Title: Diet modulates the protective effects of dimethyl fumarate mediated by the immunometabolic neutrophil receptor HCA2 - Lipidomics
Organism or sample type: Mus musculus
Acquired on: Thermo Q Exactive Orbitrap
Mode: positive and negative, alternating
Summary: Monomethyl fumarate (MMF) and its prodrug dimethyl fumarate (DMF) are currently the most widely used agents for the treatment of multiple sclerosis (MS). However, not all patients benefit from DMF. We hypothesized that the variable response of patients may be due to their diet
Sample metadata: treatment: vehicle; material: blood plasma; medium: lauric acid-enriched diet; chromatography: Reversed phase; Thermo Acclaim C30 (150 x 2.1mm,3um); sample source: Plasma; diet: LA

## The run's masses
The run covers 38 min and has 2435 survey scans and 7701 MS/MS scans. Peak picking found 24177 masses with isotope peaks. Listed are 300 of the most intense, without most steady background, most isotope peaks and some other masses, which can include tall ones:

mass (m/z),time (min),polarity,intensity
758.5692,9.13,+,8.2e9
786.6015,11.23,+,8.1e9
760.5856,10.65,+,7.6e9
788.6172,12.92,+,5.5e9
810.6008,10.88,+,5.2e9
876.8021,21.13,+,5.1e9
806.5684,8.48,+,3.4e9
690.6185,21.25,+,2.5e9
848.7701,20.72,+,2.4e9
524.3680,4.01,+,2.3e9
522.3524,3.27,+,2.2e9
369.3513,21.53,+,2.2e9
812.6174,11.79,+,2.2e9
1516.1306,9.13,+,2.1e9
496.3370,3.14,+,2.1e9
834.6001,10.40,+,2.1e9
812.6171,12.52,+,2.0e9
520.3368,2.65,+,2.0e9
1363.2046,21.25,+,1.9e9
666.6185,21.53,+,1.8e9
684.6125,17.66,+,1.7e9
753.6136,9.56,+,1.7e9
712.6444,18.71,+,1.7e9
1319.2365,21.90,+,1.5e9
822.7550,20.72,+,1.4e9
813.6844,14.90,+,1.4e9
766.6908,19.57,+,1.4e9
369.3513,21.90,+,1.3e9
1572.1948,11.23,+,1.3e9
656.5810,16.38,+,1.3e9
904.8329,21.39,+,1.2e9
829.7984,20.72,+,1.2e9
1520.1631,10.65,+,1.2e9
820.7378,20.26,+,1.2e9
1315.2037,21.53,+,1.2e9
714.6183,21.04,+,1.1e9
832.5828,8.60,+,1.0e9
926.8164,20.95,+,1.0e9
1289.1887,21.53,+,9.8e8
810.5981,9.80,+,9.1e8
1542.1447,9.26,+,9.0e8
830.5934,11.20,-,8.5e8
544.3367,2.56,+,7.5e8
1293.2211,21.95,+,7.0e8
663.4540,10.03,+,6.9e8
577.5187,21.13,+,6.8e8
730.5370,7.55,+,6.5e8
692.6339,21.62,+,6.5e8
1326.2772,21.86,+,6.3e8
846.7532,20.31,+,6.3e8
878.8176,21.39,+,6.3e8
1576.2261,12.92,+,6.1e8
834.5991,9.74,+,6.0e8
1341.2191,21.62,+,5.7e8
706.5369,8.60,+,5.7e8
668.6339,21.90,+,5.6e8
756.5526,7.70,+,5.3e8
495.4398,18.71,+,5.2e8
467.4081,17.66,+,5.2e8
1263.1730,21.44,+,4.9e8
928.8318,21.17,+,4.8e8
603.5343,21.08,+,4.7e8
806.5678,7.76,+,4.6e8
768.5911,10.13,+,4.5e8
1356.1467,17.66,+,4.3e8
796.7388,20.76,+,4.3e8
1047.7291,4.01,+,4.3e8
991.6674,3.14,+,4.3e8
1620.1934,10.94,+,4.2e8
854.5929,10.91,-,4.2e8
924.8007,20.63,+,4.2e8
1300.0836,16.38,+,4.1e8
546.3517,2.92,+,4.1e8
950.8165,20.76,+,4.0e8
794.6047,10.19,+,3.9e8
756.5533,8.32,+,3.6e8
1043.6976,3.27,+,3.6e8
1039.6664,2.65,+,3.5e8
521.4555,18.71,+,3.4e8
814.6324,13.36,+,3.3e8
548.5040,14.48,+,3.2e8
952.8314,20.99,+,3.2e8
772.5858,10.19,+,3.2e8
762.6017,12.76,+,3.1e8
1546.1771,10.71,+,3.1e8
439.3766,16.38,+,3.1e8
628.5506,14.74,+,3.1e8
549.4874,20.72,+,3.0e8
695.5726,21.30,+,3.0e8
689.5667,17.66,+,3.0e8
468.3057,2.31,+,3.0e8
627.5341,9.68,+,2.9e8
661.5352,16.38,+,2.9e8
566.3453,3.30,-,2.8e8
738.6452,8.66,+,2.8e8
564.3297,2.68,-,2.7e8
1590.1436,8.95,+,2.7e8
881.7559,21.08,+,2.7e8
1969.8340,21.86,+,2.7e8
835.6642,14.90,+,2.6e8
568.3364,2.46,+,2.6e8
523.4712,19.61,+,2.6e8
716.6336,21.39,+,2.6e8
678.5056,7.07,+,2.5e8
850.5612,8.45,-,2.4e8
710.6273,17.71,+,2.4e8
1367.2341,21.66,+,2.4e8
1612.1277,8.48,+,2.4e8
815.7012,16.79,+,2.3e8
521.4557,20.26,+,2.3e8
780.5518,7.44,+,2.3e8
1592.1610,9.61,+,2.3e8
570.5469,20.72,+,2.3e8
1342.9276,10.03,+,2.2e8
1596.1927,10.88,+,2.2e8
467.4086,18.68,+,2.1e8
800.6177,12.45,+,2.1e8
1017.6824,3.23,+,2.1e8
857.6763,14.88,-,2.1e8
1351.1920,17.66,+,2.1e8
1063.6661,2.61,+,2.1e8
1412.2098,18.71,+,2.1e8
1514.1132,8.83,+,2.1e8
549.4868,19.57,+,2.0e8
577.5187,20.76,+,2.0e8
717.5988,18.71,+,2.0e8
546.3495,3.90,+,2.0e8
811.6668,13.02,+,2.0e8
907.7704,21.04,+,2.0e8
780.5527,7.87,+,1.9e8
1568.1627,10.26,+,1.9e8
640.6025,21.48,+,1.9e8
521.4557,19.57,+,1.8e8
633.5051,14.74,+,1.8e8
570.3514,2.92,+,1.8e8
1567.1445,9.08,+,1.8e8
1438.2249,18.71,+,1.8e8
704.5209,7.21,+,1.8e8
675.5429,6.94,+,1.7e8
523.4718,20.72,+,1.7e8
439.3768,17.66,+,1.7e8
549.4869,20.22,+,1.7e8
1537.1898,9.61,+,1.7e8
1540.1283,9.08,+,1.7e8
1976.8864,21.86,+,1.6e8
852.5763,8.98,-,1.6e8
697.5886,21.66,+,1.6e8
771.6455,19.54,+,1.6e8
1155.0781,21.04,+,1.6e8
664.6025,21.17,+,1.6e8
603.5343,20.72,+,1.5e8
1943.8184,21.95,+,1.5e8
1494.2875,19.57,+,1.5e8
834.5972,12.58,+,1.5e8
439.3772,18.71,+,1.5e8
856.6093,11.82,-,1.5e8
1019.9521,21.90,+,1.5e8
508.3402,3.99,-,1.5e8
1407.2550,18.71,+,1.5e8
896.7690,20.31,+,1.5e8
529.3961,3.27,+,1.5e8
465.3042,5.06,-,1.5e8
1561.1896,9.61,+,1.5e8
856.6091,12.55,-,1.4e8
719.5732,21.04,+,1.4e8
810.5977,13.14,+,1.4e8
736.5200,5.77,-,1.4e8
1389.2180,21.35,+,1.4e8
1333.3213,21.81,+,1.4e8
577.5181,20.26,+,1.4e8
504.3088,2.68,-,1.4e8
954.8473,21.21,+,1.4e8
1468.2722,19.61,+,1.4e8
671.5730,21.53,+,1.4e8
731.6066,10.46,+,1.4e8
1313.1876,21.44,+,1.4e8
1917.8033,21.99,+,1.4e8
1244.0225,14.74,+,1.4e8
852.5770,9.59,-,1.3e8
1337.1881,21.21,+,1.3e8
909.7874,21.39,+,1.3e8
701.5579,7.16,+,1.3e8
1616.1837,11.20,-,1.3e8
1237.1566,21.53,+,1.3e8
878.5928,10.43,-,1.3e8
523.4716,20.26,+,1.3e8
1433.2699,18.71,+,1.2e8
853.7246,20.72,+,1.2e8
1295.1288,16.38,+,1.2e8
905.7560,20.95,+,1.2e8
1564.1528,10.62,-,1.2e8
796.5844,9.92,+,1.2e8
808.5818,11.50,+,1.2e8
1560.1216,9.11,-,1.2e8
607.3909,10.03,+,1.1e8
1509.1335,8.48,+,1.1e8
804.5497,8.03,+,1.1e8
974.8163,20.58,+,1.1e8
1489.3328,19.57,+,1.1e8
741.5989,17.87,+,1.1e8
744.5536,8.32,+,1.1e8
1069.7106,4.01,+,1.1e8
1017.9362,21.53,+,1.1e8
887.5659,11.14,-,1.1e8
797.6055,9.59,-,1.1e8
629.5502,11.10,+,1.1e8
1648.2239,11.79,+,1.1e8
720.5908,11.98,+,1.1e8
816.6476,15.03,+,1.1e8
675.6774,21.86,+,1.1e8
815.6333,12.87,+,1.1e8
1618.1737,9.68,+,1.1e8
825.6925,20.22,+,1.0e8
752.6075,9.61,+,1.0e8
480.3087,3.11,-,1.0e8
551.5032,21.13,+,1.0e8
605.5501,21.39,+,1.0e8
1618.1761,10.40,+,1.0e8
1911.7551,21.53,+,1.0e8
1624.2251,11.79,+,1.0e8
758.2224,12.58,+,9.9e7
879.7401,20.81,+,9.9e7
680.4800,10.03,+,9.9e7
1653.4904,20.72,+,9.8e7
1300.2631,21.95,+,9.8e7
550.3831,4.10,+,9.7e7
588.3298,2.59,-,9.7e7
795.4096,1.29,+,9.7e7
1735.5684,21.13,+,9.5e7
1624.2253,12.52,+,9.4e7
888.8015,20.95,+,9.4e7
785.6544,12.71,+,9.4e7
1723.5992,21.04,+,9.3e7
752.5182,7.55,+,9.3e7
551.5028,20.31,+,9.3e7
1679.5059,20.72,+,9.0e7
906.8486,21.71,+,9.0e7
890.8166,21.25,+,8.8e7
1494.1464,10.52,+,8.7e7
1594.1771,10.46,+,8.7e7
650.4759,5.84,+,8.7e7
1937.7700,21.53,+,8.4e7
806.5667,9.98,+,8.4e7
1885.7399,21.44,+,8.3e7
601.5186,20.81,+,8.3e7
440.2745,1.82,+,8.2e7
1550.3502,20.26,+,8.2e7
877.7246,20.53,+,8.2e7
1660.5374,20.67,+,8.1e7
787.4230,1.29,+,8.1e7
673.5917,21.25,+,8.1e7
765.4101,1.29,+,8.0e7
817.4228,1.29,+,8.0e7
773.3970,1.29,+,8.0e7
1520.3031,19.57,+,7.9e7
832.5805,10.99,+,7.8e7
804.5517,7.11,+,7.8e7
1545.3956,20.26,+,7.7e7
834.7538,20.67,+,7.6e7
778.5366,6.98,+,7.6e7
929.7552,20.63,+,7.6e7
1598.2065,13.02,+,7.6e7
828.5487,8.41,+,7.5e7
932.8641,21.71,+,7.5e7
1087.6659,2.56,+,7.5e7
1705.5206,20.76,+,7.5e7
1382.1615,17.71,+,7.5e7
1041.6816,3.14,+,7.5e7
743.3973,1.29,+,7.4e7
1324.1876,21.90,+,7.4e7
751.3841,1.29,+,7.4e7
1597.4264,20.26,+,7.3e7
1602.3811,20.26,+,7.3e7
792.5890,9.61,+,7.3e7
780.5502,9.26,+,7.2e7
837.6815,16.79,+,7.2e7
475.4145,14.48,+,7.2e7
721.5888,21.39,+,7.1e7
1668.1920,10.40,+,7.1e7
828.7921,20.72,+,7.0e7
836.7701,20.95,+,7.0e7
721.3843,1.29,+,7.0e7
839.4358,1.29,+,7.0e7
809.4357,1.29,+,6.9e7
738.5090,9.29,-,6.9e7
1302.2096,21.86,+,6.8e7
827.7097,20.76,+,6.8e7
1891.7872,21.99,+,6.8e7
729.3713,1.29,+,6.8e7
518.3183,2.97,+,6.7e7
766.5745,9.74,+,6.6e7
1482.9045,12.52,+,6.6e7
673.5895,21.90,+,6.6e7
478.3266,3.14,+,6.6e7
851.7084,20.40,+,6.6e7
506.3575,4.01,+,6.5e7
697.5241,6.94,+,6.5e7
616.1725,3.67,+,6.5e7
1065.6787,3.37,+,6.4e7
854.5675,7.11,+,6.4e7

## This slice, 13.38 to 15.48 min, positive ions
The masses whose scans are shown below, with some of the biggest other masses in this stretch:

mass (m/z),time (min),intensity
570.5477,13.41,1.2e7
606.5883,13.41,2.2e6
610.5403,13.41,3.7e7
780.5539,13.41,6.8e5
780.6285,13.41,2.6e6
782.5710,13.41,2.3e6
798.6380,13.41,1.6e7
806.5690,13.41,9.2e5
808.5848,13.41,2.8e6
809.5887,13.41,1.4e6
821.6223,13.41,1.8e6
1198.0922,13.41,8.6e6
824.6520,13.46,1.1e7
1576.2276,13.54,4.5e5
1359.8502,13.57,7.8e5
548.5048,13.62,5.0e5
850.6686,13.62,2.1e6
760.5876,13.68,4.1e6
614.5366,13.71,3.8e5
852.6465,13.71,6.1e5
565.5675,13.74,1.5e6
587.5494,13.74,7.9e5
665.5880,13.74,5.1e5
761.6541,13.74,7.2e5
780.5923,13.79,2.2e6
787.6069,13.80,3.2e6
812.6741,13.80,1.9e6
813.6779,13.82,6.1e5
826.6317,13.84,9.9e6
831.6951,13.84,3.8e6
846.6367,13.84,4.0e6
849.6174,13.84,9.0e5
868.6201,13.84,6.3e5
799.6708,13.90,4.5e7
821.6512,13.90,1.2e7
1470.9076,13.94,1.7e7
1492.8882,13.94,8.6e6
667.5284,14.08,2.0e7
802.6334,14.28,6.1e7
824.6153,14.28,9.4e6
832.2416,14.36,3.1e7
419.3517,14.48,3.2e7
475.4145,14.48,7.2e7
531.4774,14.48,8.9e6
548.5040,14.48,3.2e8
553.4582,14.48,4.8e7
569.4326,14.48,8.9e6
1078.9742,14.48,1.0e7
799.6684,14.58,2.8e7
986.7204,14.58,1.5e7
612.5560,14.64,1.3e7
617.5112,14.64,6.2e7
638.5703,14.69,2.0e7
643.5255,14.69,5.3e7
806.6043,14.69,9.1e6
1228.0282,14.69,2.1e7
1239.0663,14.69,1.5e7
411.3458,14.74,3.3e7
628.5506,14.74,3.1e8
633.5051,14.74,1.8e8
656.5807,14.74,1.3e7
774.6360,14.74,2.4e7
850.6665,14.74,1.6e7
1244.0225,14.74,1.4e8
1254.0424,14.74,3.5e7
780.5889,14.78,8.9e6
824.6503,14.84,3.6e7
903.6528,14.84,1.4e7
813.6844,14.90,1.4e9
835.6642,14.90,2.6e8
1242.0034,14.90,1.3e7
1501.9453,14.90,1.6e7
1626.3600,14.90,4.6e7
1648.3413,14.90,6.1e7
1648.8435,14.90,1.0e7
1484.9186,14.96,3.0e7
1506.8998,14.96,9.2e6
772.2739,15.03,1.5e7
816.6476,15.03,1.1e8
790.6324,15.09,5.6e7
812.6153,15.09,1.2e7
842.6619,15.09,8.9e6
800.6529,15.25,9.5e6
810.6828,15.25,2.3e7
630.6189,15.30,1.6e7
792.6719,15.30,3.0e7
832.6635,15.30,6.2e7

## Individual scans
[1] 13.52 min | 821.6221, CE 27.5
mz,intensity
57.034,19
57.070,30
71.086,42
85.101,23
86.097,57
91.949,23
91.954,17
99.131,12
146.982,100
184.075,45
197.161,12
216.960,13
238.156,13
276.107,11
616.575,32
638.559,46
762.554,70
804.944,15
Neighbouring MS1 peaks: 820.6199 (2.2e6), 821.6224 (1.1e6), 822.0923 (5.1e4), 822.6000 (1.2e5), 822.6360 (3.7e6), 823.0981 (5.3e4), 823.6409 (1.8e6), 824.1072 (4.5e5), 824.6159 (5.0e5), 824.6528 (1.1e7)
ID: Precursor loses C3H9N to 762.554. Low-mass fragments fit 86.097 C5H12N+, 85.101 C6H13+, 71.086 C5H11+, 57.070 C4H9+, 57.034 C3H5O+.

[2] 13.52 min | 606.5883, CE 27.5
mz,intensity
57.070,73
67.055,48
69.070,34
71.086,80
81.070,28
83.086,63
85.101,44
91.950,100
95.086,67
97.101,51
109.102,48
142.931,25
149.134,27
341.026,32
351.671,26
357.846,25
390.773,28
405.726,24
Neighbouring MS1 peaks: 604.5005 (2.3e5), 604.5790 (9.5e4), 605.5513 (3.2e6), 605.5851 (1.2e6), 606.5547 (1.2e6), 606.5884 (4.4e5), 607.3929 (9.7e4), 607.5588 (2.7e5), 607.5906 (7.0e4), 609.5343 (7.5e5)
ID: Ion formula probably C38H76N3O2+. This ion alone may not settle the call. The spectrum may be mixed.

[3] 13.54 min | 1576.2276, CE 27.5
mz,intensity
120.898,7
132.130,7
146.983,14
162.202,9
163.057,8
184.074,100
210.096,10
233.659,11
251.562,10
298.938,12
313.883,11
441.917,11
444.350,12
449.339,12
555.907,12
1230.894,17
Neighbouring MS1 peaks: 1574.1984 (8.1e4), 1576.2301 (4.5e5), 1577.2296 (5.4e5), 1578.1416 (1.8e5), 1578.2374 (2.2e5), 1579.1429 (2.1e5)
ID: Likely the lipid PC 36:1 (C44H86NO8P, [2M+H]+). This ion alone may not settle the call.

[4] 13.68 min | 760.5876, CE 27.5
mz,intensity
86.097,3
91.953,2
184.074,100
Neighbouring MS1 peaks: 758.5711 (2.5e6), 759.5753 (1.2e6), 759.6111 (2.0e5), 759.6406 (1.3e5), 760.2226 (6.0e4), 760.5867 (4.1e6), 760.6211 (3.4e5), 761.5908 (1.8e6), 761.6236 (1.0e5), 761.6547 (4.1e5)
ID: Likely formula C42H82NO8P ([M+H]+, ion C42H83NO8P+). Likely class: Glycerophospholipids.

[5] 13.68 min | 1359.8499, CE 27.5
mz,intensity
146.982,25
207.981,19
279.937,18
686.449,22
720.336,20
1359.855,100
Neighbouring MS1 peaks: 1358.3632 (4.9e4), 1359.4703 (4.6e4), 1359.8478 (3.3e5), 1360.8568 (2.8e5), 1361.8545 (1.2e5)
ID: Ion formula probably C68H124N2NaO23+. This ion alone may not settle the call.

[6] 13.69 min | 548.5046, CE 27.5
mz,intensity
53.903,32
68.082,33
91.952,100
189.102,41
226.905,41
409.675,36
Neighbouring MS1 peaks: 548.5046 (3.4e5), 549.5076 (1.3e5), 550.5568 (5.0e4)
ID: Likely inorganic or metal-containing ion.

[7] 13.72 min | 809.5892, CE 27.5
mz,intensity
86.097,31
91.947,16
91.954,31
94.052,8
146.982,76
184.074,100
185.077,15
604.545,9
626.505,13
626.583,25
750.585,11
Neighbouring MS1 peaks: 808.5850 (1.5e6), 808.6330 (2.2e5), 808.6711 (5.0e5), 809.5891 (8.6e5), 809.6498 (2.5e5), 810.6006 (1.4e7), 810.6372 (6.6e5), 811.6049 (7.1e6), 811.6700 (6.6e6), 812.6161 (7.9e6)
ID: Ion formula probably C44H84NNaO8P+. The selected precursor is its M+1 isotope peak.

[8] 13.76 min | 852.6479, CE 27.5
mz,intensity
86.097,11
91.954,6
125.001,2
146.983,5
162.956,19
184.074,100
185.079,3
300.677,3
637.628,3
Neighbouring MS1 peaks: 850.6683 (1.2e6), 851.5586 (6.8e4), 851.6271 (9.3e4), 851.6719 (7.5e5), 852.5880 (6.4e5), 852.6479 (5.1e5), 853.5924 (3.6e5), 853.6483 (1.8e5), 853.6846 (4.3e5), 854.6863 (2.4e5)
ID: Ion formula probably C49H91NO8P+. The spectrum may be mixed.

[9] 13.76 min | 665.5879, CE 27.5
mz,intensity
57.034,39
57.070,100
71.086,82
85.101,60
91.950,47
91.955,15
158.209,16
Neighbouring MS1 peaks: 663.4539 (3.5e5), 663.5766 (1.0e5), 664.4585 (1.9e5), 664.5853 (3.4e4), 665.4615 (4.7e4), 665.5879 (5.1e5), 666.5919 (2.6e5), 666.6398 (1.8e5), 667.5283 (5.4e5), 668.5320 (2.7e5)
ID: Low-mass fragments fit 85.101 C6H13+, 71.086 C5H11+, 57.070 C4H9+, 57.034 C3H5O+. Formula candidates: C45H77O3+, score 0.46.

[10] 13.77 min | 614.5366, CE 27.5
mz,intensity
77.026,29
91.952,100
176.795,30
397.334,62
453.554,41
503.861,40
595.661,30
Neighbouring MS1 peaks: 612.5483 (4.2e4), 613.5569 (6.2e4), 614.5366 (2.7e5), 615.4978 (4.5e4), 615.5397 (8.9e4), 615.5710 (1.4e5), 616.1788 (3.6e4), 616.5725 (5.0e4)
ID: Ion formula probably C36H72NO6+. Much of the strong signal is not assigned to this ion.

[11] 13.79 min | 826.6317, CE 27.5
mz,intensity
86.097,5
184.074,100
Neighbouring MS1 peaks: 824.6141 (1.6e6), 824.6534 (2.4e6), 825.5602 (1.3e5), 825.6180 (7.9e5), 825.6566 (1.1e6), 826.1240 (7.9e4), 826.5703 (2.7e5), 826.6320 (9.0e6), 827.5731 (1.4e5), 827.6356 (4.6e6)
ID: Ion formula probably C47H89NO8P+.

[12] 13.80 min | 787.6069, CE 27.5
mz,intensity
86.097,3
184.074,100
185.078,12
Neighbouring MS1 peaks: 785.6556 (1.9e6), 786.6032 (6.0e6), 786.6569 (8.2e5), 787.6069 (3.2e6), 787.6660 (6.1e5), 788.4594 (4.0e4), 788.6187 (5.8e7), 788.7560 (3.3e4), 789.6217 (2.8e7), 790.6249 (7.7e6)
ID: Composition C44H85NO8P+; not identified further. Likely class: Glycerophospholipids. The selected precursor is its M+1 isotope peak.

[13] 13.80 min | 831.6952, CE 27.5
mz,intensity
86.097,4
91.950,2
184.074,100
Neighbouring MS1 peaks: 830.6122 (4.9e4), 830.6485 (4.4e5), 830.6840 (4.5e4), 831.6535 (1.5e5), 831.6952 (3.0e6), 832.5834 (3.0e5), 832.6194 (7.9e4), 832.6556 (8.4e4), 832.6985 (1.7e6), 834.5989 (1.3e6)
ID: Ion formula probably C47H96N2O7P+. This scan alone may not settle the call.

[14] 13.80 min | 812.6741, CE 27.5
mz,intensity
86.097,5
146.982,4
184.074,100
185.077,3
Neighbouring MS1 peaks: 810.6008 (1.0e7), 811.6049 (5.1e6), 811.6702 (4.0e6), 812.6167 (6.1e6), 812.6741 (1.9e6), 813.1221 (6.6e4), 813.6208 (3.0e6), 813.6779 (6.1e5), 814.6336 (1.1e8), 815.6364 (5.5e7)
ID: Likely the lipid SM 42:3;O2 (C47H91N2O6P, [M+H]+). The selected precursor is its M+1 isotope peak. The spectrum may be mixed.

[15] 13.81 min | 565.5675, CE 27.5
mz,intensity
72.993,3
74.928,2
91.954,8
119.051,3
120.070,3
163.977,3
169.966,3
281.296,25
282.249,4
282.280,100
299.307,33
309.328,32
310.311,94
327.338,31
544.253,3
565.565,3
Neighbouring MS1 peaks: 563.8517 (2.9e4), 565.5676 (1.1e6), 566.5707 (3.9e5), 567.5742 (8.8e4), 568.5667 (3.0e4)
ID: Likely N-[2-(hexadecanoylamino)ethyl]octadecanamide, CCCCCCCCCCCCCCCCCC(=O)NCCNC(=O)CCCCCCCCCCCCCCC or a close isomer (C36H72N2O2, [M+H]+). Likely class: Fatty Acyls.

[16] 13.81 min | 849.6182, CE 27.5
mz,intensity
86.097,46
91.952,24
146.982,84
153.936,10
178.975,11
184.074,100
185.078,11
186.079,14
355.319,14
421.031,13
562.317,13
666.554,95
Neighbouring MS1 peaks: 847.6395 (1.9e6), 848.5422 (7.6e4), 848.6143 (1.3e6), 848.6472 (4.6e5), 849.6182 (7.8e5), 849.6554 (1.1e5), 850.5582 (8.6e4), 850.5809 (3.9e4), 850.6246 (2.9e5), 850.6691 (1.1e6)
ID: Ion formula probably C48H86N2O8P+. This ion alone may not settle the call.

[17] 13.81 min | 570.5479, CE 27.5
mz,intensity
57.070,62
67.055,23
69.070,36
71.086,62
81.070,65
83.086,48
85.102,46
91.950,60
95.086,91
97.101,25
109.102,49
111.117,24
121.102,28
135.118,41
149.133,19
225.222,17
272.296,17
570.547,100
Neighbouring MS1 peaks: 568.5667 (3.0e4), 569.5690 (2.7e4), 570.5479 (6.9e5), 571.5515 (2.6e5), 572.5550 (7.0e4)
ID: Low-mass fragments fit 109.102 C8H13+, 83.086 C6H11+, 81.070 C6H9+, 71.086 C5H11+, 57.070 C4H9+. Formula candidates: C35H72NO4+, score 0.34.

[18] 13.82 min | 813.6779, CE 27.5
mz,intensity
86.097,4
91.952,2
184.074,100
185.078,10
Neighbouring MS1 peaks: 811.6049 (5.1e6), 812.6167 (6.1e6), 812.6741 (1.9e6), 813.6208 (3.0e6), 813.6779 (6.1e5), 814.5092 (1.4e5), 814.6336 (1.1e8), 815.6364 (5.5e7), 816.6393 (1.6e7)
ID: Likely the lipid SM 42:2;O2 (C47H93N2O6P, [M+H]+). This scan alone may not settle the call. The spectrum may be mixed.

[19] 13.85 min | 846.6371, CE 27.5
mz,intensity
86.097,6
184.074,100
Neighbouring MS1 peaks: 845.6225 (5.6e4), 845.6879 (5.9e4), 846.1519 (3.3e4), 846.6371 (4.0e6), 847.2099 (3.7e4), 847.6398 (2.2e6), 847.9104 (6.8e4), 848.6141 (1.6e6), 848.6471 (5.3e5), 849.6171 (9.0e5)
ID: Lipid: PC O-42:7 (C50H88NO7P, [M+H]+). Only the total of carbons and double bonds is known.

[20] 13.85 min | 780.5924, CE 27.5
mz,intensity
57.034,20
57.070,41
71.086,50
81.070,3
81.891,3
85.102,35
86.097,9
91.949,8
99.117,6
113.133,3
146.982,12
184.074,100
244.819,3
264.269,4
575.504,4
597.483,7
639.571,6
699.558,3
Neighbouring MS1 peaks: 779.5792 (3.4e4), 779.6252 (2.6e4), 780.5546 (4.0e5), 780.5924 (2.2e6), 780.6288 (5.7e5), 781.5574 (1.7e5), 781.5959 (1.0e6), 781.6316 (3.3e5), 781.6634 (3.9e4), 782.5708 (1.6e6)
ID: Ion formula probably C45H83NO7P+. Likely class: Glycerophospholipids.

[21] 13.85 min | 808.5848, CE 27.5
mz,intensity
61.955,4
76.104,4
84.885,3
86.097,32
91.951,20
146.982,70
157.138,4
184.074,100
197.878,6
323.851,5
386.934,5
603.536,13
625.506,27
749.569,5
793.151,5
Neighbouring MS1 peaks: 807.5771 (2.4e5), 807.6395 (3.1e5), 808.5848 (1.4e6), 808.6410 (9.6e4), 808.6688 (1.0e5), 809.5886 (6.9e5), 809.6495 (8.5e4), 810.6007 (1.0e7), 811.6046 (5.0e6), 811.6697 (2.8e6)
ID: Ion formula probably C44H84NNaO8P+. This scan alone may not settle the call.

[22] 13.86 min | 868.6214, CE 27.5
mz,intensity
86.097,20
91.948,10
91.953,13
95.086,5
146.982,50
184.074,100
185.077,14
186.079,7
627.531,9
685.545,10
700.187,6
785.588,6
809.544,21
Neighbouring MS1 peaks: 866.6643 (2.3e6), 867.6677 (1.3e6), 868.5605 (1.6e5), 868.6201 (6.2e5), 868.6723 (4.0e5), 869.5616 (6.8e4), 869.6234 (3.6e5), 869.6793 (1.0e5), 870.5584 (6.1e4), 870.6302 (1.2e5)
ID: Appears at about the same time as scan 19, and the two masses fit one molecule, C50H88NO7P, as [M+H]+ there and [M+Na]+ here. So this ion is probably C50H88NNaO7P+.

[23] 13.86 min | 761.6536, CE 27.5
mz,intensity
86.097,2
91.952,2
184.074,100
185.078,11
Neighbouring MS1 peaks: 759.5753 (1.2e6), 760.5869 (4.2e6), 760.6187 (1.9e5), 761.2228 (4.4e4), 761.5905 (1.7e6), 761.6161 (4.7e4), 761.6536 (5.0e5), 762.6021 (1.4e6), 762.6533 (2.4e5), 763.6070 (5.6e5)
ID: Likely formula C43H89N2O6P ([M+H]+, ion C43H90N2O6P+). The spectrum may be mixed.

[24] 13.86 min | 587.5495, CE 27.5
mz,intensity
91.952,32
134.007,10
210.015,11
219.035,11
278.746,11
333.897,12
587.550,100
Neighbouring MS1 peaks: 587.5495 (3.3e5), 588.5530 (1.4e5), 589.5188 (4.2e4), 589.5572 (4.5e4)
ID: Elutes with scan 15, and the two masses fit one molecule, C36H72N2O2, as [M+H]+ there and [M+Na]+ here. So this ion is probably C36H72N2NaO2+.

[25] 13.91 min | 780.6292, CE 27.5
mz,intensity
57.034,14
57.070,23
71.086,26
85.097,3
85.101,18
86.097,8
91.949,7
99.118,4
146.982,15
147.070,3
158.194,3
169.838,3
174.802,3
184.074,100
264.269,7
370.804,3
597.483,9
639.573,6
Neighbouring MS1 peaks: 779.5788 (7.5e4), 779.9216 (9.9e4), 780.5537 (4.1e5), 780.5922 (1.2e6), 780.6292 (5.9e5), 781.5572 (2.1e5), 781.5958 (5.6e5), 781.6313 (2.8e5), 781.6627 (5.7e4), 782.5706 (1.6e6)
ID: Ion formula probably C46H87NO6P+. This ion alone may not settle the call. The spectrum may be mixed.

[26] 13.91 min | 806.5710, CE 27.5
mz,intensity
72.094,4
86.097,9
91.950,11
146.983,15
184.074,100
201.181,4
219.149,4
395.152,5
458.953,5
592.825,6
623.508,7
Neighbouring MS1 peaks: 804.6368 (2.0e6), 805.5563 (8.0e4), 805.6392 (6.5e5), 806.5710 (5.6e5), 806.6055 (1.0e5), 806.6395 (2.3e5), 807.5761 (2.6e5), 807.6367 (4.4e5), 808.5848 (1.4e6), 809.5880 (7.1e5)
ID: Likely the lipid PC 38:6 (C46H80NO8P, [M+H]+). This scan alone may not settle the call.

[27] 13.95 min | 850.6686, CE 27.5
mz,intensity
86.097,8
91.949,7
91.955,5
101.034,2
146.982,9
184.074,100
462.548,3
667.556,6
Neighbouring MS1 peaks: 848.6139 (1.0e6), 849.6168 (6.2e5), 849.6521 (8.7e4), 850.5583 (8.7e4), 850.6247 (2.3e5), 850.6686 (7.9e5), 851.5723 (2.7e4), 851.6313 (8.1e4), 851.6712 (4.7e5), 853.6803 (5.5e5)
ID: Likely the lipid PC O-42:5 (C50H92NO7P, [M+H]+).

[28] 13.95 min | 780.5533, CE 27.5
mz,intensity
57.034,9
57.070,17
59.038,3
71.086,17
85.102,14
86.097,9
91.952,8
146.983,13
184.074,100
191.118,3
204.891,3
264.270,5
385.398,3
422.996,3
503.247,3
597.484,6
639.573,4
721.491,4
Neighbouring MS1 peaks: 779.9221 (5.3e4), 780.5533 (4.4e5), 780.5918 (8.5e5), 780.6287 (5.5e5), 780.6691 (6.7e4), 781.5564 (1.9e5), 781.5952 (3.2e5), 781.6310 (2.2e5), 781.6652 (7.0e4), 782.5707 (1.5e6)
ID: Ion formula probably C42H80NNaO8P+. Likely class: Glycerophospholipids. This ion alone may not settle the call. The spectrum may be mixed.

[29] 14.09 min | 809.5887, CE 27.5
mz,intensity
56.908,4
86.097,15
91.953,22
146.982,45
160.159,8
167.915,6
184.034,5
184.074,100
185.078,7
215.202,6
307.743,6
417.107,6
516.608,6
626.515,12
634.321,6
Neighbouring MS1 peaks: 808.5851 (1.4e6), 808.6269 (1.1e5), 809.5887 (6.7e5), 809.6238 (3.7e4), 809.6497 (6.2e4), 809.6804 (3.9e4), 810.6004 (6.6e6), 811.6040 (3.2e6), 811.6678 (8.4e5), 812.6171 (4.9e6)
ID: Ion formula probably C46H83NO8P+. Likely class: Glycerophospholipids. The selected precursor is its M+1 isotope peak.

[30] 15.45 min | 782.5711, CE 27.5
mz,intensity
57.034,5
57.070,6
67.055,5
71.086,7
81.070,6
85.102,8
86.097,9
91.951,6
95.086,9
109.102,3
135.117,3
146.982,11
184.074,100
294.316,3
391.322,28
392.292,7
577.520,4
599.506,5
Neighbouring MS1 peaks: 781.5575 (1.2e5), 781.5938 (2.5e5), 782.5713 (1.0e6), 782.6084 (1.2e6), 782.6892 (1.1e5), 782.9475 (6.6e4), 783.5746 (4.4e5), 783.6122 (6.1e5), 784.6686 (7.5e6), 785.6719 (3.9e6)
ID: A weak lead: PC 36:4, C44H80NO8P, [M+H]+. The spectrum may be mixed.

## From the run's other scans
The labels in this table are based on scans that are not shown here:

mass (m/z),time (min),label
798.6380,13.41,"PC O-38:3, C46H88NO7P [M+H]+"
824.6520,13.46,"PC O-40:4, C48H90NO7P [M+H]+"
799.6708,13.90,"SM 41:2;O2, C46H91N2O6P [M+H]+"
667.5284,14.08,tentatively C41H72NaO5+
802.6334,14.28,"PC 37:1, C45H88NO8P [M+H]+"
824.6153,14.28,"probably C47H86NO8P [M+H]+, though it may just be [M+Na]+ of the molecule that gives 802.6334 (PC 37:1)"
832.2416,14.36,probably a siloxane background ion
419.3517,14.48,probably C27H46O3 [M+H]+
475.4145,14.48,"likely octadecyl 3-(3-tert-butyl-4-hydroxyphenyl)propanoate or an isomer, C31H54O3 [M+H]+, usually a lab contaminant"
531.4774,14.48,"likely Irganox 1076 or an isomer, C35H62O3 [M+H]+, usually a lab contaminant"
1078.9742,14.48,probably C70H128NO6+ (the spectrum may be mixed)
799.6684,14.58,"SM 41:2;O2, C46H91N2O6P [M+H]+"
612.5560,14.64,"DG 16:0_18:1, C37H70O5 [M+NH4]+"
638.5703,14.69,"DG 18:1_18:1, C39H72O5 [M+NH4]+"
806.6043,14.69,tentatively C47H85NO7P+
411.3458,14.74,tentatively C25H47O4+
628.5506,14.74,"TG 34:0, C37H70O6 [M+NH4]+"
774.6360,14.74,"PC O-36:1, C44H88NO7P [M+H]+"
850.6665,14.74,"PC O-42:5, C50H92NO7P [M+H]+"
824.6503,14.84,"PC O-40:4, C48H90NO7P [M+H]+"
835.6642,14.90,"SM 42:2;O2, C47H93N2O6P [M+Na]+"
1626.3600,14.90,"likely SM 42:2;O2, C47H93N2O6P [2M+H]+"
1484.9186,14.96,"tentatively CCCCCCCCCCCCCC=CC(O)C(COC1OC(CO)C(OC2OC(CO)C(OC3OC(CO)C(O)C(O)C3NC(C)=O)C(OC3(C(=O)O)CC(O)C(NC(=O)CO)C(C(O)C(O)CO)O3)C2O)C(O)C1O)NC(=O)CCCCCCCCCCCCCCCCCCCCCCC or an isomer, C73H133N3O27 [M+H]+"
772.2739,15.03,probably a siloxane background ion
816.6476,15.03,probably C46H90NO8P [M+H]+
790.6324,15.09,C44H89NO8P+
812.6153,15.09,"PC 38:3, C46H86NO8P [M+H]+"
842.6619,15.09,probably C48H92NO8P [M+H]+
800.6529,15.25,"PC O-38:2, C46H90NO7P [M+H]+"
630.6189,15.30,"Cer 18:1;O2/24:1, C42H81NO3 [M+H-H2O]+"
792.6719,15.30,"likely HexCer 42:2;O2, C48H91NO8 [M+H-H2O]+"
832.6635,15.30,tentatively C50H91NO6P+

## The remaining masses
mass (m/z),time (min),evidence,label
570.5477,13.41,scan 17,unlabelled
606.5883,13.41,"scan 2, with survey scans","probably an isotope peak of 605.5849, and not the ion that its scan alone suggests"
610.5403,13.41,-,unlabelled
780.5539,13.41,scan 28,tentatively C42H80NNaO8P+ (the spectrum may be mixed)
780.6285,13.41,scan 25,tentatively C46H87NO6P+ (the spectrum may be mixed)
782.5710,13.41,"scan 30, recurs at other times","tentatively PC 36:4, C44H80NO8P [M+H]+ (the spectrum may be mixed) (perhaps background, or a peak's tail)"
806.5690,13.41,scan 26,"likely PC 38:6, C46H80NO8P [M+H]+"
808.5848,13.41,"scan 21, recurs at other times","tentatively C44H84NNaO8P+ (perhaps background, or a peak's tail)"
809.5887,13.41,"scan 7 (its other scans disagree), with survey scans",probably an isotope peak of 808.5848
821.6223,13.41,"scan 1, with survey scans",probably an isotope peak of 820.6193
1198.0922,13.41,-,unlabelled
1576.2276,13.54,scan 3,"likely PC 36:1, C44H86NO8P [2M+H]+"
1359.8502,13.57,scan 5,tentatively C68H124N2NaO23+
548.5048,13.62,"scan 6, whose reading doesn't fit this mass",unlabelled
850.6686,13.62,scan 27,"likely PC O-42:5, C50H92NO7P [M+H]+"
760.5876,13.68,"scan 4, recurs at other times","probably C42H82NO8P [M+H]+ (perhaps background, or a peak's tail)"
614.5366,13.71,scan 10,tentatively C36H72NO6+ (the spectrum may be mixed)
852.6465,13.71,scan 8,tentatively C49H91NO8P+ (the spectrum may be mixed)
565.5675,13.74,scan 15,"likely N-[2-(hexadecanoylamino)ethyl]octadecanamide or an isomer, C36H72N2O2 [M+H]+, usually a lab contaminant"
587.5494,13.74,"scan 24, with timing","probably [M+Na]+ of the molecule that gives 565.5675 (likely N-[2-(hexadecanoylamino)ethyl]octadecanamide or an isomer), usually a lab contaminant"
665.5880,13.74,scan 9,unlabelled
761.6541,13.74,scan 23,probably C43H89N2O6P [M+H]+ (the spectrum may be mixed)
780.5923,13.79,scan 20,tentatively C45H83NO7P+
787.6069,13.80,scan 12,perhaps an isotope peak of C44H85NO8P+
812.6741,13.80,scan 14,perhaps an isotope peak of C47H92N2O6P+
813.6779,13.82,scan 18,"likely SM 42:2;O2, C47H93N2O6P [M+H]+ (the spectrum may be mixed)"
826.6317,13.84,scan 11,tentatively C47H89NO8P+
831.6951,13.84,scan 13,tentatively C47H96N2O7P+
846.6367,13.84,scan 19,"PC O-42:7, C50H88NO7P [M+H]+"
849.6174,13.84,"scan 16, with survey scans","probably an isotope peak of 848.6134, and not the ion that its scan alone suggests"
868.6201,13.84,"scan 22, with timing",probably [M+Na]+ of the molecule that gives 846.6367 (PC O-42:7)
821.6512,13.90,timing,probably [M+Na]+ of the molecule that gives 799.6708 (SM 41:2;O2)
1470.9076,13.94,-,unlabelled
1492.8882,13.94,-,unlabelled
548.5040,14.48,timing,"probably [M+NH4]+ of the molecule that gives 531.4774 (likely Irganox 1076 or an isomer), usually a lab contaminant"
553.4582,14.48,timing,"probably [M+Na]+ of the molecule that gives 531.4774 (likely Irganox 1076 or an isomer), usually a lab contaminant"
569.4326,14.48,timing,"probably [M+K]+ of the molecule that gives 531.4774 (likely Irganox 1076 or an isomer), usually a lab contaminant"
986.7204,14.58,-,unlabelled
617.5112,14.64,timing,probably [M+Na]+ of the molecule that gives 612.5560 (DG 16:0_18:1)
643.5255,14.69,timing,probably [M+Na]+ of the molecule that gives 638.5703 (DG 18:1_18:1)
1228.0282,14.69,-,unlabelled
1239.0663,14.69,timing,probably [2M+NH4]+ of the molecule that gives 628.5506 (TG 34:0)
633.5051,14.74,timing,probably [M+Na]+ of the molecule that gives 628.5506 (TG 34:0)
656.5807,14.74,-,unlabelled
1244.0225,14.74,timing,probably [2M+Na]+ of the molecule that gives 628.5506 (TG 34:0)
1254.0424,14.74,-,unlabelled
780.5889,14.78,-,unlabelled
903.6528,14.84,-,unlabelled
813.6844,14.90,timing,probably [M+H]+ of the molecule that gives 835.6642 (SM 42:2;O2)
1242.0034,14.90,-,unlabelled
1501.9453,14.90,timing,probably [M+NH4]+ of the molecule that gives 1484.9186 (C73H133N3O27)
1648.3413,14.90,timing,probably [2M+Na]+ of the molecule that gives 835.6642 (SM 42:2;O2)
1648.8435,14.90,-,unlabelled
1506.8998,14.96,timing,probably [M+Na]+ of the molecule that gives 1484.9186 (C73H133N3O27)
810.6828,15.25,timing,probably [M+H]+ of the molecule that gives 792.6719 (likely HexCer 42:2;O2)

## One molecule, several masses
- At 13.74 min, 2 masses probably come from one molecule, likely N-[2-(hexadecanoylamino)ethyl]octadecanamide or an isomer (C36H72N2O2), usually a lab contaminant: 565.5675 [M+H]+ and 587.5494 [M+Na]+.
- At 13.84 min, 2 masses probably come from one molecule, PC O-42:7 (C50H88NO7P): 846.6367 [M+H]+ and 868.6201 [M+Na]+.
- At 13.90 min, 2 masses probably come from one molecule, SM 41:2;O2 (C46H91N2O6P): 799.6708 [M+H]+ and 821.6512 [M+Na]+.
- At 14.48 min, 4 masses probably come from one molecule, likely Irganox 1076 or an isomer (C35H62O3), usually a lab contaminant: 531.4774 [M+H]+, 553.4582 [M+Na]+, 548.5040 [M+NH4]+ and 569.4326 [M+K]+.
- At 14.64 min, 2 masses probably come from one molecule, DG 16:0_18:1 (C37H70O5): 612.5560 [M+NH4]+ and 617.5112 [M+Na]+.
- At 14.69 min, 2 masses probably come from one molecule, DG 18:1_18:1 (C39H72O5): 638.5703 [M+NH4]+ and 643.5255 [M+Na]+.
- At 14.74 min, 4 masses probably come from one molecule, TG 34:0 (C37H70O6): 628.5506 [M+NH4]+, 633.5051 [M+Na]+, 1244.0225 [2M+Na]+ and 1239.0663 [2M+NH4]+.
- At 14.90 min, 3 masses probably come from one molecule, SM 42:2;O2 (C47H93N2O6P): 835.6642 [M+Na]+, 813.6844 [M+H]+ and 1648.3413 [2M+Na]+.
- At 14.96 min, 3 masses probably come from one molecule, tentatively CCCCCCCCCCCCCC=CC(O)C(COC1OC(CO)C(OC2OC(CO)C(OC3OC(CO)C(O)C(O)C3NC(C)=O)C(OC3(C(=O)O)CC(O)C(NC(=O)CO)C(C(O)C(O)CO)O3)C2O)C(O)C1O)NC(=O)CCCCCCCCCCCCCCCCCCCCCCC or an isomer (C73H133N3O27): 1484.9186 [M+H]+, 1506.8998 [M+Na]+ and 1501.9453 [M+NH4]+.
- At 15.30 min, 2 masses probably come from one molecule, likely HexCer 42:2;O2 (C48H91NO8): 792.6719 [M+H-H2O]+ and 810.6828 [M+H]+.